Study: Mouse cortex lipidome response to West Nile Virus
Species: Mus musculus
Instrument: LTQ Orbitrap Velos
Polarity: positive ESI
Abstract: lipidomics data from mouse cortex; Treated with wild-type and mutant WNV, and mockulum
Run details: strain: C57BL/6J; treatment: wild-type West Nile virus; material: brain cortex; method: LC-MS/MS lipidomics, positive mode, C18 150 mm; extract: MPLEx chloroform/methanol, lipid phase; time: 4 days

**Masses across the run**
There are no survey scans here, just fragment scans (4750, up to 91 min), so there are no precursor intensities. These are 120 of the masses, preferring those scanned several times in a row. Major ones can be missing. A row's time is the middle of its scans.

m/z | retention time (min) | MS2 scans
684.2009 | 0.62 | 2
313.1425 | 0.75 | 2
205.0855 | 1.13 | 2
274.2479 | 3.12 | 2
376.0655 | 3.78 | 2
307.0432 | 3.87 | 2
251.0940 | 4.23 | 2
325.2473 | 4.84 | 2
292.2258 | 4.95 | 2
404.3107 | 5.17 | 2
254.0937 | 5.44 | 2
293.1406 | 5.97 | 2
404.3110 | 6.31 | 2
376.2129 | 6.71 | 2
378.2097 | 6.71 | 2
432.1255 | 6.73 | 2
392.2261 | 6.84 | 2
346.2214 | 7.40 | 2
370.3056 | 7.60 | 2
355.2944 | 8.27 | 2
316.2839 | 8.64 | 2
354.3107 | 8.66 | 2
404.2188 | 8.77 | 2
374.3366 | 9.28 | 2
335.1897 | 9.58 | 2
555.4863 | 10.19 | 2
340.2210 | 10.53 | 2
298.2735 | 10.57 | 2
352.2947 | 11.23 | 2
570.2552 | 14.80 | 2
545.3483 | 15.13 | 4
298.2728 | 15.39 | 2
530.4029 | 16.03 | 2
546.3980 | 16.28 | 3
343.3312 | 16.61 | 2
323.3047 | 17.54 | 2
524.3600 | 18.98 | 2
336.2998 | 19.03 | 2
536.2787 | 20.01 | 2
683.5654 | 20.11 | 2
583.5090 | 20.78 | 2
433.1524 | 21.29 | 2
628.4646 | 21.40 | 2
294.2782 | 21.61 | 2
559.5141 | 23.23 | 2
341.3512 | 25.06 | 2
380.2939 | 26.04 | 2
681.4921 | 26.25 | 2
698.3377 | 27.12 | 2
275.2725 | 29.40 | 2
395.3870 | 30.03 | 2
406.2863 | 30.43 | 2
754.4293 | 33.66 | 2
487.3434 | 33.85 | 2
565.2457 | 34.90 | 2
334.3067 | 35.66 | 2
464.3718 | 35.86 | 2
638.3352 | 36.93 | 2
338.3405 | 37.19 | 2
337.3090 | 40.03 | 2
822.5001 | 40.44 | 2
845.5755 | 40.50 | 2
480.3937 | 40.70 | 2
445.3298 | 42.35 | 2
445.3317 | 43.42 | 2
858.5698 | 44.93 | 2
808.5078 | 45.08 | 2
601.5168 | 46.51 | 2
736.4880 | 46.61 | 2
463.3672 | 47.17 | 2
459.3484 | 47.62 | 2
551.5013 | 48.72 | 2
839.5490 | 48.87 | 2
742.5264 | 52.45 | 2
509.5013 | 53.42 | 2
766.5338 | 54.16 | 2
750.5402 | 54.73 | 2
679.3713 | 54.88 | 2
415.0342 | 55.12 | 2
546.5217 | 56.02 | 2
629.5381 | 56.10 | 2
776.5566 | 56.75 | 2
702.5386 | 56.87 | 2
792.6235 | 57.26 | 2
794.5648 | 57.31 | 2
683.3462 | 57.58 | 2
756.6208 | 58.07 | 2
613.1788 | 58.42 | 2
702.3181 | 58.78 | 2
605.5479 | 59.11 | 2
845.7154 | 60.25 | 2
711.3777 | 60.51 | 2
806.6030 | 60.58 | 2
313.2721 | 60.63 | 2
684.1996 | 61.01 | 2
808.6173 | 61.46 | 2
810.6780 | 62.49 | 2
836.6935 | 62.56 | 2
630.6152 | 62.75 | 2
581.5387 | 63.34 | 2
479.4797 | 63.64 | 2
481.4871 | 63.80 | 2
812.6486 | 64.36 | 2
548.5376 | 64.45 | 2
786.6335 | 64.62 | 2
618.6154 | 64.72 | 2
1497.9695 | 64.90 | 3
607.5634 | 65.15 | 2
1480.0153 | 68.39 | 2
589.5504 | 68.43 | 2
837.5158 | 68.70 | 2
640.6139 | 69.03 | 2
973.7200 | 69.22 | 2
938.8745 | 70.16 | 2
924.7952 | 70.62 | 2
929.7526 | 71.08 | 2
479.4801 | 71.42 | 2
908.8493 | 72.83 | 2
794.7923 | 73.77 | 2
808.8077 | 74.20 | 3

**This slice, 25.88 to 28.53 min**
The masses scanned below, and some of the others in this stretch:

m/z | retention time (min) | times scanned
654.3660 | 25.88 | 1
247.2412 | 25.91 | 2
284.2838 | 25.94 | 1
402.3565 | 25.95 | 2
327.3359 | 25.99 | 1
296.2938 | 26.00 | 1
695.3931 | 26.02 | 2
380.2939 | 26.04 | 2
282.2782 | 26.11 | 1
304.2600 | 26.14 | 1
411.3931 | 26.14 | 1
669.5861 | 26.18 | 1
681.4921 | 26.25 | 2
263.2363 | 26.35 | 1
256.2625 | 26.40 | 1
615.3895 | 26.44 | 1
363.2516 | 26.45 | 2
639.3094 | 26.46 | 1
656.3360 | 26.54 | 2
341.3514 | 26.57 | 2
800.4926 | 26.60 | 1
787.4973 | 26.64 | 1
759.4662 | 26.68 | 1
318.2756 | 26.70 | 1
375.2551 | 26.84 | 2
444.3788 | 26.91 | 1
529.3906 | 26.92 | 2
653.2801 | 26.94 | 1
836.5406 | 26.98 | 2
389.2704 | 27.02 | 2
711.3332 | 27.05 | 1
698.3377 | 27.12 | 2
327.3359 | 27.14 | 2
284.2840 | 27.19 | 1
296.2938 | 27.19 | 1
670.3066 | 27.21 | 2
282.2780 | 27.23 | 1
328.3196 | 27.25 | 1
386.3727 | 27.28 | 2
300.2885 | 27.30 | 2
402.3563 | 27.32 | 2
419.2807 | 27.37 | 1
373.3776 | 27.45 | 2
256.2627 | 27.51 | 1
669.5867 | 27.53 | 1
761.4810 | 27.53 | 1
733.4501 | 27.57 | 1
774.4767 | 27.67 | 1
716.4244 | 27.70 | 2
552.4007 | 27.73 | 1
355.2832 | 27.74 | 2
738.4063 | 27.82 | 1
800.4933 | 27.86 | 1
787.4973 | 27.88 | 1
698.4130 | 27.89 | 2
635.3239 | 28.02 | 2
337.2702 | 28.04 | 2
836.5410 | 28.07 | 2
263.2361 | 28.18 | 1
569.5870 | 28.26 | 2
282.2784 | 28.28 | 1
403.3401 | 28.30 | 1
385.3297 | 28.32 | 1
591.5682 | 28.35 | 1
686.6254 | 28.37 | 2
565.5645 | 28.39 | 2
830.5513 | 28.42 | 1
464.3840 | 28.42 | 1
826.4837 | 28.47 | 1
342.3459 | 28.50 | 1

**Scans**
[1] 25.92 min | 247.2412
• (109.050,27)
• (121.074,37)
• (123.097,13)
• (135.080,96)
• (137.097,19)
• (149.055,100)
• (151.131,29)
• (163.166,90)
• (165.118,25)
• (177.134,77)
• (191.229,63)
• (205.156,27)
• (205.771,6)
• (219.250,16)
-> Ion formula C18H31+; adduct and structure open. A better scan would help confirm this. Much of the strong signal is not assigned to this ion.

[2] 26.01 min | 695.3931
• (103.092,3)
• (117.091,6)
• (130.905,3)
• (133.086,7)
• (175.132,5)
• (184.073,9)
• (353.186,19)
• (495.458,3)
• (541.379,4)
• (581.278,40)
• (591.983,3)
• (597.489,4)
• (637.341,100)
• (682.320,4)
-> Fragments with one fitting formula: 133.086 C6H13O3+. Tentative formulas, best first: C32H59N2O14+, score 0.26.

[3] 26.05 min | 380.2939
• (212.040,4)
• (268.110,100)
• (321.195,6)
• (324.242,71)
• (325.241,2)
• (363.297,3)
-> Ion formula C26H38NO+; adduct and structure open. A better scan would help confirm this.

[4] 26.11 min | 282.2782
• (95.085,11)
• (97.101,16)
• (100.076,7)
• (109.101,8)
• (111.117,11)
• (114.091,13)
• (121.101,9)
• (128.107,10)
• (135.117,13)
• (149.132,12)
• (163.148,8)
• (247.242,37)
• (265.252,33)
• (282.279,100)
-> A weak lead: FA 18:1 amide, C18H35NO, [M+H]+. Confidence 0.50.
Assigned peaks:
m/z 95.085 C7H11+ (C11H25NO lost)
m/z 97.101 C7H13+ (C11H23NO lost)
m/z 100.076 C5H10NO+ (C13H26 lost)
m/z 109.101 C8H13+ (C10H23NO lost)
m/z 111.117 C8H15+ (C10H21NO lost)
m/z 114.091 C6H12NO+ (C12H24 lost)
m/z 121.101 C9H13+
m/z 128.107 C7H14NO+ (C11H22 lost)
m/z 135.117 C10H15+
m/z 149.132 C11H17+
m/z 247.242 C18H31+ (H2O + NH3 lost)
m/z 265.252 C18H33O+ (NH3 lost)
m/z 282.279 C18H36NO+ precursor

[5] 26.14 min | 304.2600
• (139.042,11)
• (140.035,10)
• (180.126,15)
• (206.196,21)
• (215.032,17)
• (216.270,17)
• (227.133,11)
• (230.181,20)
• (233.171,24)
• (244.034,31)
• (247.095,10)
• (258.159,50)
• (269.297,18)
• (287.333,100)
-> Ion formula C18H35NNaO+; adduct and structure open. This ion alone may not settle the call.

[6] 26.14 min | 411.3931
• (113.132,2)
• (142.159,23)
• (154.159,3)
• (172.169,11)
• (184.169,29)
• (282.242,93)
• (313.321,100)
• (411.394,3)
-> C25H51N2O2+; most likely C25H50N2O2 as [M+H]+. No structure assigned. Confidence 0.72. Likely class: Fatty Acyls.
Assigned peaks:
m/z 142.159 C9H20N+
m/z 172.169 C10H22NO+
m/z 184.169 C11H22NO+
m/z 282.242 C17H32NO2+ (C8H19N lost)
m/z 313.321 C19H41N2O+ (C6H10O lost)
m/z 411.394 C25H51N2O2+ precursor

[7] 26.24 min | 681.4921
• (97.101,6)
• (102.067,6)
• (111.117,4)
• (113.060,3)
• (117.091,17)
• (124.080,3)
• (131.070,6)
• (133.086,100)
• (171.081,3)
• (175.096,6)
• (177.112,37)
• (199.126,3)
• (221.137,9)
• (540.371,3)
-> Fragments with one fitting formula: 133.086 C6H13O3+, 131.070 C6H11O3+, 117.091 C6H13O2+, 97.101 C7H13+.

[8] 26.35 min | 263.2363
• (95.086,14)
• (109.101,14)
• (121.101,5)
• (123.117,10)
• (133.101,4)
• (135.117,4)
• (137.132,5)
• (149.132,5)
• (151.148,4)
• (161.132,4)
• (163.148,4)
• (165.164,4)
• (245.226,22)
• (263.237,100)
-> Ion formula C18H31O+; adduct and structure open. Confidence 1.00. Likely class: Fatty Acyls.
Assigned peaks:
m/z 95.086 C7H11+ (C11H20O lost)
m/z 109.101 C8H13+ (C10H18O lost)
m/z 121.101 C9H13+ (C9H18O lost)
m/z 123.117 C9H15+ (C9H16O lost)
m/z 133.101 C10H13+ (C8H18O lost)
m/z 135.117 C10H15+ (C8H16O lost)
m/z 137.132 C10H17+ (C8H14O lost)
m/z 149.132 C11H17+ (C7H14O lost)
m/z 151.148 C11H19+ (C7H12O lost)
m/z 161.132 C12H17+ (C6H14O lost)
m/z 163.148 C12H19+ (C6H12O lost)
m/z 165.164 C12H21+ (C6H10O lost)
m/z 245.226 C18H29+ (H2O lost)
m/z 263.237 C18H31O+ precursor

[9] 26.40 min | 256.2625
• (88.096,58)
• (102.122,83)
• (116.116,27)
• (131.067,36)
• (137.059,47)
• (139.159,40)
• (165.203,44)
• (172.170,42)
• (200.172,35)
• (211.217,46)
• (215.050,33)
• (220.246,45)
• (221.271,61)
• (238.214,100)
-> Fragments with one fitting formula: 172.170 C10H22NO+.

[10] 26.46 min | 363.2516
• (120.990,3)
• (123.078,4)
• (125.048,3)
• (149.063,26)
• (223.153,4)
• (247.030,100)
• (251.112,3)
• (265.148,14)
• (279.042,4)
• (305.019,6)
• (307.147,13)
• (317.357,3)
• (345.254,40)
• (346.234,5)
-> Ion formula C22H35O4+; adduct and structure open. A better scan would help confirm this. Much of the strong signal is not assigned to this ion.

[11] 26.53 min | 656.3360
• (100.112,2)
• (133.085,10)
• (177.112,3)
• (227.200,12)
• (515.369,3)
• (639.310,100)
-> Losses from the precursor: NH3 to 639.310. Tentative formulas, best first: C31H50N3O12+, score 0.39; C43H46NO5+, score 0.28.

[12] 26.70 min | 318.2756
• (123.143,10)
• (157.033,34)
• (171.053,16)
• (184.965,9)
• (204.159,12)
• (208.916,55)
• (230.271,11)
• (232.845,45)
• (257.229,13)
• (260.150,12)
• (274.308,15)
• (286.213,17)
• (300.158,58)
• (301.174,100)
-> Tentative composition C19H37NNaO+. A better scan would help confirm this. Much of the strong signal is not assigned to this ion.

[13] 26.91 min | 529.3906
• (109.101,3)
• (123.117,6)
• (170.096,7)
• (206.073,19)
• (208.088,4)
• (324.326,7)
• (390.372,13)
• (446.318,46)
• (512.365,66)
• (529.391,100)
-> Losses from the precursor: NH3 to 512.365. Fragments with one fitting formula: 170.096 C12H12N+, 123.117 C9H15+.

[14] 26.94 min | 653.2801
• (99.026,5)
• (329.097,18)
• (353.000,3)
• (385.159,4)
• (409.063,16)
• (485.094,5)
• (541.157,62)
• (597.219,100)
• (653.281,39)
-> Losses from the precursor: C4H8 to 597.219. Tentative formulas, best first: C36H42N2NaO8+, score 0.19.

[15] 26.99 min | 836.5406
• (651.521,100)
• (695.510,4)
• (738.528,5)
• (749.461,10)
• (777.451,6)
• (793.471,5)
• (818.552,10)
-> C46H79NO10P+; most likely C46H78NO10P as [M+H]+. No structure assigned. Confidence 0.93. Likely class: Glycerophospholipids. A better scan would help confirm this.
Assigned peaks:
m/z 749.461 C41H68NO9P+•

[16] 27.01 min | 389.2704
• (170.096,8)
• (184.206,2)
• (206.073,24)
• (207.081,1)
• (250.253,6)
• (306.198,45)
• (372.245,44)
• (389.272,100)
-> Losses from the precursor: NH3 to 372.245. Fragments with one fitting formula: 170.096 C12H12N+. Tentative formulas, best first: C24H38ClN2+, score 0.46.

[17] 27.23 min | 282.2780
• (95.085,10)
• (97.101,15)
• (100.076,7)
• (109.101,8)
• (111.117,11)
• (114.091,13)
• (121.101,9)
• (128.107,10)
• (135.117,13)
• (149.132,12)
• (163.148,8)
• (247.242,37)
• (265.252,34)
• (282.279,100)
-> A weak lead: FA 18:1 amide, C18H35NO, [M+H]+. Confidence 0.50.
Assigned peaks:
m/z 95.085 C7H11+ (C11H25NO lost)
m/z 97.101 C7H13+ (C11H23NO lost)
m/z 100.076 C5H10NO+ (C13H26 lost)
m/z 109.101 C8H13+ (C10H23NO lost)
m/z 111.117 C8H15+ (C10H21NO lost)
m/z 114.091 C6H12NO+ (C12H24 lost)
m/z 121.101 C9H13+
m/z 128.107 C7H14NO+ (C11H22 lost)
m/z 135.117 C10H15+
m/z 149.132 C11H17+
m/z 247.242 C18H31+ (H2O + NH3 lost)
m/z 265.252 C18H33O+ (NH3 lost)
m/z 282.279 C18H36NO+ precursor

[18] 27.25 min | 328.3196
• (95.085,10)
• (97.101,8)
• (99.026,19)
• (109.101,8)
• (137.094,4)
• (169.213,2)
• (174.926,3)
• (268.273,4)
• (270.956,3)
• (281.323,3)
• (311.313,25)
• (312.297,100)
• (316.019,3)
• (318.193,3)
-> Tentative composition C20H42NO2+. Much of the strong signal is not assigned to this ion.

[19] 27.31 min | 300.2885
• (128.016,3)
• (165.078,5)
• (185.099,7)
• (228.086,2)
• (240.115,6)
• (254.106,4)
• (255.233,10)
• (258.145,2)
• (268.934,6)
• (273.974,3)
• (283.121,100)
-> Ion formula C18H38NO2+; adduct and structure open. Much of the strong signal is not assigned to this ion.

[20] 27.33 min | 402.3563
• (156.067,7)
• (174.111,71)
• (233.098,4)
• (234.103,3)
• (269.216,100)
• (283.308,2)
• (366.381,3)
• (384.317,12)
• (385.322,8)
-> Ion formula C23H48NO4+; adduct and structure open. A better scan would help confirm this.

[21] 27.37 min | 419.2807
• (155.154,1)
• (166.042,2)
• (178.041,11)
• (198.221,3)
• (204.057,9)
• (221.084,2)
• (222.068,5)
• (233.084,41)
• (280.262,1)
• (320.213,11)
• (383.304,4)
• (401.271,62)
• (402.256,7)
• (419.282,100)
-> Losses from the precursor: NH3 to 402.256, H2O to 401.271. Tentative formulas, best first: C25H40ClN2O+, score 0.56. The first would be C25H39ClN2O as [M+H]+. Under C25H40ClN2O+: assigned product ions: 402.256 C25H37ClNO+, 401.271 C25H38ClN2+, 383.304 C25H39N2O+, 320.213 C20H31ClN+, 233.084 C13H14ClN2+, 222.068 C12H13ClNO+, 204.057 C12H11ClN+, 198.221 C13H28N+, 178.041 C10H9ClN+.

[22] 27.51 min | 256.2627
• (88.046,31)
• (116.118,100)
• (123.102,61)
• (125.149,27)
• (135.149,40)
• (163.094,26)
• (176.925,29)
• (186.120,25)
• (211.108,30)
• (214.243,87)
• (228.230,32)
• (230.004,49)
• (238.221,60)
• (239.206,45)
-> No annotation.

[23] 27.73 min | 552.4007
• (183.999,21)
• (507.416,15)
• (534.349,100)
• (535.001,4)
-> Ion formula C28H59NO7P+; adduct and structure open. A better scan would help confirm this. Much of the strong signal is not assigned to this ion.

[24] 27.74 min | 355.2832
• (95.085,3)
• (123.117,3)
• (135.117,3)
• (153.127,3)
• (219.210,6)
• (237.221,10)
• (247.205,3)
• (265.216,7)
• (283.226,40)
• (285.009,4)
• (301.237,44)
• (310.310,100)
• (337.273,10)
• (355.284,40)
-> Ion formula C21H39O4+; adduct and structure open.

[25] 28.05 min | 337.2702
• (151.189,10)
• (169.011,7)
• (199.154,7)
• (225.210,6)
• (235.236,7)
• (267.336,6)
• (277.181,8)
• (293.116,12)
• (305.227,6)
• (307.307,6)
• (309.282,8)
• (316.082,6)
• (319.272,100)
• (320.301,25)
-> Tentative composition C19H38NaO3+. This ion alone may not settle the call. Much of the strong signal is not assigned to this ion.

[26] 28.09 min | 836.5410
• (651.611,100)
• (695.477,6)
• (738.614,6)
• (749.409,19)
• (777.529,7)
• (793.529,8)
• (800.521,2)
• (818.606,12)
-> Tentative composition C46H79NO10P+. A better scan would help confirm this.

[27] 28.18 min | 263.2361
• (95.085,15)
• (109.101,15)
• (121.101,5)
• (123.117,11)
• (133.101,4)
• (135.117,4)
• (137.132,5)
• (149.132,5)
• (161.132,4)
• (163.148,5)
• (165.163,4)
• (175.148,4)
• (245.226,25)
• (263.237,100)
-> Ion formula C18H31O+; adduct and structure open. Confidence 1.00. Likely class: Fatty Acyls.
Assigned peaks:
m/z 95.085 C7H11+ (C11H20O lost)
m/z 109.101 C8H13+ (C10H18O lost)
m/z 121.101 C9H13+ (C9H18O lost)
m/z 123.117 C9H15+ (C9H16O lost)
m/z 133.101 C10H13+ (C8H18O lost)
m/z 135.117 C10H15+ (C8H16O lost)
m/z 137.132 C10H17+ (C8H14O lost)
m/z 149.132 C11H17+ (C7H14O lost)
m/z 161.132 C12H17+ (C6H14O lost)
m/z 163.148 C12H19+ (C6H12O lost)
m/z 165.163 C12H21+ (C6H10O lost)
m/z 175.148 C13H19+ (C5H12O lost)
m/z 245.226 C18H29+ (H2O lost)
m/z 263.237 C18H31O+ precursor

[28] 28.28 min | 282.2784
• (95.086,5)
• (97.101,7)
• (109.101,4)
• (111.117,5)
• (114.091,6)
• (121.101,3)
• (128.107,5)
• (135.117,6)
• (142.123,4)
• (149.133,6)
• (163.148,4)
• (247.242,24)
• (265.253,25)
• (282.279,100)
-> A weak lead: FA 18:1 amide, C18H35NO, [M+H]+. Confidence 0.50.
Assigned peaks:
m/z 95.086 C7H11+ (C11H25NO lost)
m/z 97.101 C7H13+ (C11H23NO lost)
m/z 109.101 C8H13+ (C10H23NO lost)
m/z 111.117 C8H15+ (C10H21NO lost)
m/z 114.091 C6H12NO+ (C12H24 lost)
m/z 121.101 C9H13+
m/z 128.107 C7H14NO+ (C11H22 lost)
m/z 135.117 C10H15+
m/z 142.123 C8H16NO+ (C10H20 lost)
m/z 149.133 C11H17+
m/z 247.242 C18H31+ (H2O + NH3 lost)
m/z 265.253 C18H33O+ (NH3 lost)
m/z 282.279 C18H36NO+ precursor

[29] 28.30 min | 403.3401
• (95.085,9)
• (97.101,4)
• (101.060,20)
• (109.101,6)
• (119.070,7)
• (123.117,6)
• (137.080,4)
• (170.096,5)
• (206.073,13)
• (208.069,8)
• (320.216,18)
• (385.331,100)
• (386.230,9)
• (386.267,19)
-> Ion formula C23H47O5+; adduct and structure open. This ion alone may not settle the call. Confidence 0.92.
Assigned peaks:
m/z 95.085 C7H11+
m/z 97.101 C7H13+
m/z 101.060 C5H9O2+
m/z 109.101 C8H13+
m/z 119.070 C5H11O3+
m/z 123.117 C9H15+
m/z 137.080 C5H13O4+
m/z 385.331 C23H45O4+ (H2O lost)

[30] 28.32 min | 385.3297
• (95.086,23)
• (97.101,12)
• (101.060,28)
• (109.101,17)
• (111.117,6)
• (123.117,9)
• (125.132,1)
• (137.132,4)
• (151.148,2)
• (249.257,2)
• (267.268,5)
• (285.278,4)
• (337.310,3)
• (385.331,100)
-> Ion formula C23H45O4+; adduct and structure open. Confidence 0.99. Likely class: Fatty Acyls.
Assigned peaks:
m/z 95.086 C7H11+
m/z 97.101 C7H13+
m/z 101.060 C5H9O2+
m/z 109.101 C8H13+
m/z 111.117 C8H15+
m/z 123.117 C9H15+
m/z 125.132 C9H17+
m/z 137.132 C10H17+
m/z 151.148 C11H19+
m/z 249.257 C18H33+ (C5H12O4 lost)
m/z 267.268 C18H35O+ (C5H10O3 lost)
m/z 285.278 C18H37O2+ (C5H8O2 lost)
m/z 337.310 C22H41O2+ (CH4O2 lost)
m/z 385.331 C23H45O4+ precursor

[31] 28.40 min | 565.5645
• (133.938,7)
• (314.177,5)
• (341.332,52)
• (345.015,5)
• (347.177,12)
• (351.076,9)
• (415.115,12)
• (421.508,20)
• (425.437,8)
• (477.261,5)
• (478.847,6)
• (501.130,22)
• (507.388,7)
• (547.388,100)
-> Ion formula C36H73N2O2+; adduct and structure open. A better scan would help confirm this. Much of the strong signal is not assigned to this ion.

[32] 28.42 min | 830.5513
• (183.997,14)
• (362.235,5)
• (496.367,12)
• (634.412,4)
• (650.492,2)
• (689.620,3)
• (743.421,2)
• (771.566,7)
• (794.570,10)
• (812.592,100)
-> Tentative composition C44H81NO11P+. A better scan would help confirm this. Much of the strong signal is not assigned to this ion.

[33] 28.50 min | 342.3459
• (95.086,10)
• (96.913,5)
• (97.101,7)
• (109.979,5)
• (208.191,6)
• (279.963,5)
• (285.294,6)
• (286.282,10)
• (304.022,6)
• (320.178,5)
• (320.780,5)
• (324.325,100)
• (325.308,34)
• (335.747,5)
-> Fragments with one fitting formula: 97.101 C7H13+, 95.086 C7H11+.

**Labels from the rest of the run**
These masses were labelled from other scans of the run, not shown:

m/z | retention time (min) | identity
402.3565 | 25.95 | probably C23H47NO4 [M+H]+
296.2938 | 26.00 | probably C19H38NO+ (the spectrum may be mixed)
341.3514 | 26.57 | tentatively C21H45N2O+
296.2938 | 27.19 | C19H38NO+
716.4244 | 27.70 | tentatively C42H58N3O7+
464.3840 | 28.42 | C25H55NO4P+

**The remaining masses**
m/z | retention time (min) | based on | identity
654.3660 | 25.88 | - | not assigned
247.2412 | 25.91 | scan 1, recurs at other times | probably C18H31+ (the spectrum may be mixed) (perhaps background, or a peak's tail)
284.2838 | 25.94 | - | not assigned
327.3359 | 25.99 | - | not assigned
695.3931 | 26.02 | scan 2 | not assigned
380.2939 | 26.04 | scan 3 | probably C26H38NO+
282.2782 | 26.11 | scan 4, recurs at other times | tentatively FA 18:1 amide, C18H35NO [M+H]+, usually a lab contaminant (perhaps background, or a peak's tail)
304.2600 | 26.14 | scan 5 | probably C18H35NNaO+
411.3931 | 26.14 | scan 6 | probably C25H50N2O2 [M+H]+
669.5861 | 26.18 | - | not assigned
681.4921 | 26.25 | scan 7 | not assigned
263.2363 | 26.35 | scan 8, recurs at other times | C18H31O+ (perhaps background, or a peak's tail)
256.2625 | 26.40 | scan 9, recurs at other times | not assigned (perhaps background, or a peak's tail)
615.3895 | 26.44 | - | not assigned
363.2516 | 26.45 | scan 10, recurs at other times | probably C22H35O4+ (the spectrum may be mixed) (perhaps background, or a peak's tail)
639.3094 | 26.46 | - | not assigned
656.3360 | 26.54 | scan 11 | not assigned
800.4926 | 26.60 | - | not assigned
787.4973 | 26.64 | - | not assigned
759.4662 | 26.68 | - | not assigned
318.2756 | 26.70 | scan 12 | tentatively C19H37NNaO+ (the spectrum may be mixed)
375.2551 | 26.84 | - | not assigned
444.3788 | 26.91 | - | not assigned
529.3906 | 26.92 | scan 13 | not assigned
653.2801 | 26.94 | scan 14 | not assigned
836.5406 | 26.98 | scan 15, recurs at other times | probably C46H78NO10P [M+H]+ (perhaps background, or a peak's tail)
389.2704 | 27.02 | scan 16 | not assigned
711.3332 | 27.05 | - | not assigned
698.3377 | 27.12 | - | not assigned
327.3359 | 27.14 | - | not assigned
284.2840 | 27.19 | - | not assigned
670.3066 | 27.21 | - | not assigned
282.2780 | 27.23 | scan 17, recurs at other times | tentatively FA 18:1 amide, C18H35NO [M+H]+, usually a lab contaminant (perhaps background, or a peak's tail)
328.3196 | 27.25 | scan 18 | tentatively C20H42NO2+ (the spectrum may be mixed)
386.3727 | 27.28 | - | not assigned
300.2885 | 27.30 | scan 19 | probably C18H38NO2+ (the spectrum may be mixed)
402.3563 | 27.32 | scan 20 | probably C23H48NO4+
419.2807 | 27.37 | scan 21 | not assigned
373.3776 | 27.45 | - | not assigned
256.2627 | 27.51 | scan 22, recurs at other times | not assigned (perhaps background, or a peak's tail)
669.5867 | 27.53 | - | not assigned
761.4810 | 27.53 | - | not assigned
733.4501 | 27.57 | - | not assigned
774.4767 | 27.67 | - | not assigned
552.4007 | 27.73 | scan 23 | probably C28H59NO7P+ (the spectrum may be mixed)
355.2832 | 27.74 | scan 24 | probably C21H39O4+
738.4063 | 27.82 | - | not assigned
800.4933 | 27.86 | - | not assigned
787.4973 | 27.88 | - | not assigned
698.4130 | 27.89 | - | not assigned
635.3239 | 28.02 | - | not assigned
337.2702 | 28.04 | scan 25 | tentatively C19H38NaO3+ (the spectrum may be mixed)
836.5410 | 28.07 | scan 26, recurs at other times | tentatively C46H79NO10P+ (perhaps background, or a peak's tail)
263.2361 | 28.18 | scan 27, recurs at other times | C18H31O+ (perhaps background, or a peak's tail)
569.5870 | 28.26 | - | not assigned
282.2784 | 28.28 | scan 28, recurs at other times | tentatively FA 18:1 amide, C18H35NO [M+H]+, usually a lab contaminant (perhaps background, or a peak's tail)
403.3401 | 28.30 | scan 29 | probably C23H47O5+
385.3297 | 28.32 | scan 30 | C23H45O4+
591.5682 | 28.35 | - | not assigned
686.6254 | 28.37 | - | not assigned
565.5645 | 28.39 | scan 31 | probably C36H73N2O2+ (the spectrum may be mixed)
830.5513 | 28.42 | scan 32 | tentatively C44H81NO11P+ (the spectrum may be mixed)
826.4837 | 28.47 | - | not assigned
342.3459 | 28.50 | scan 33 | not assigned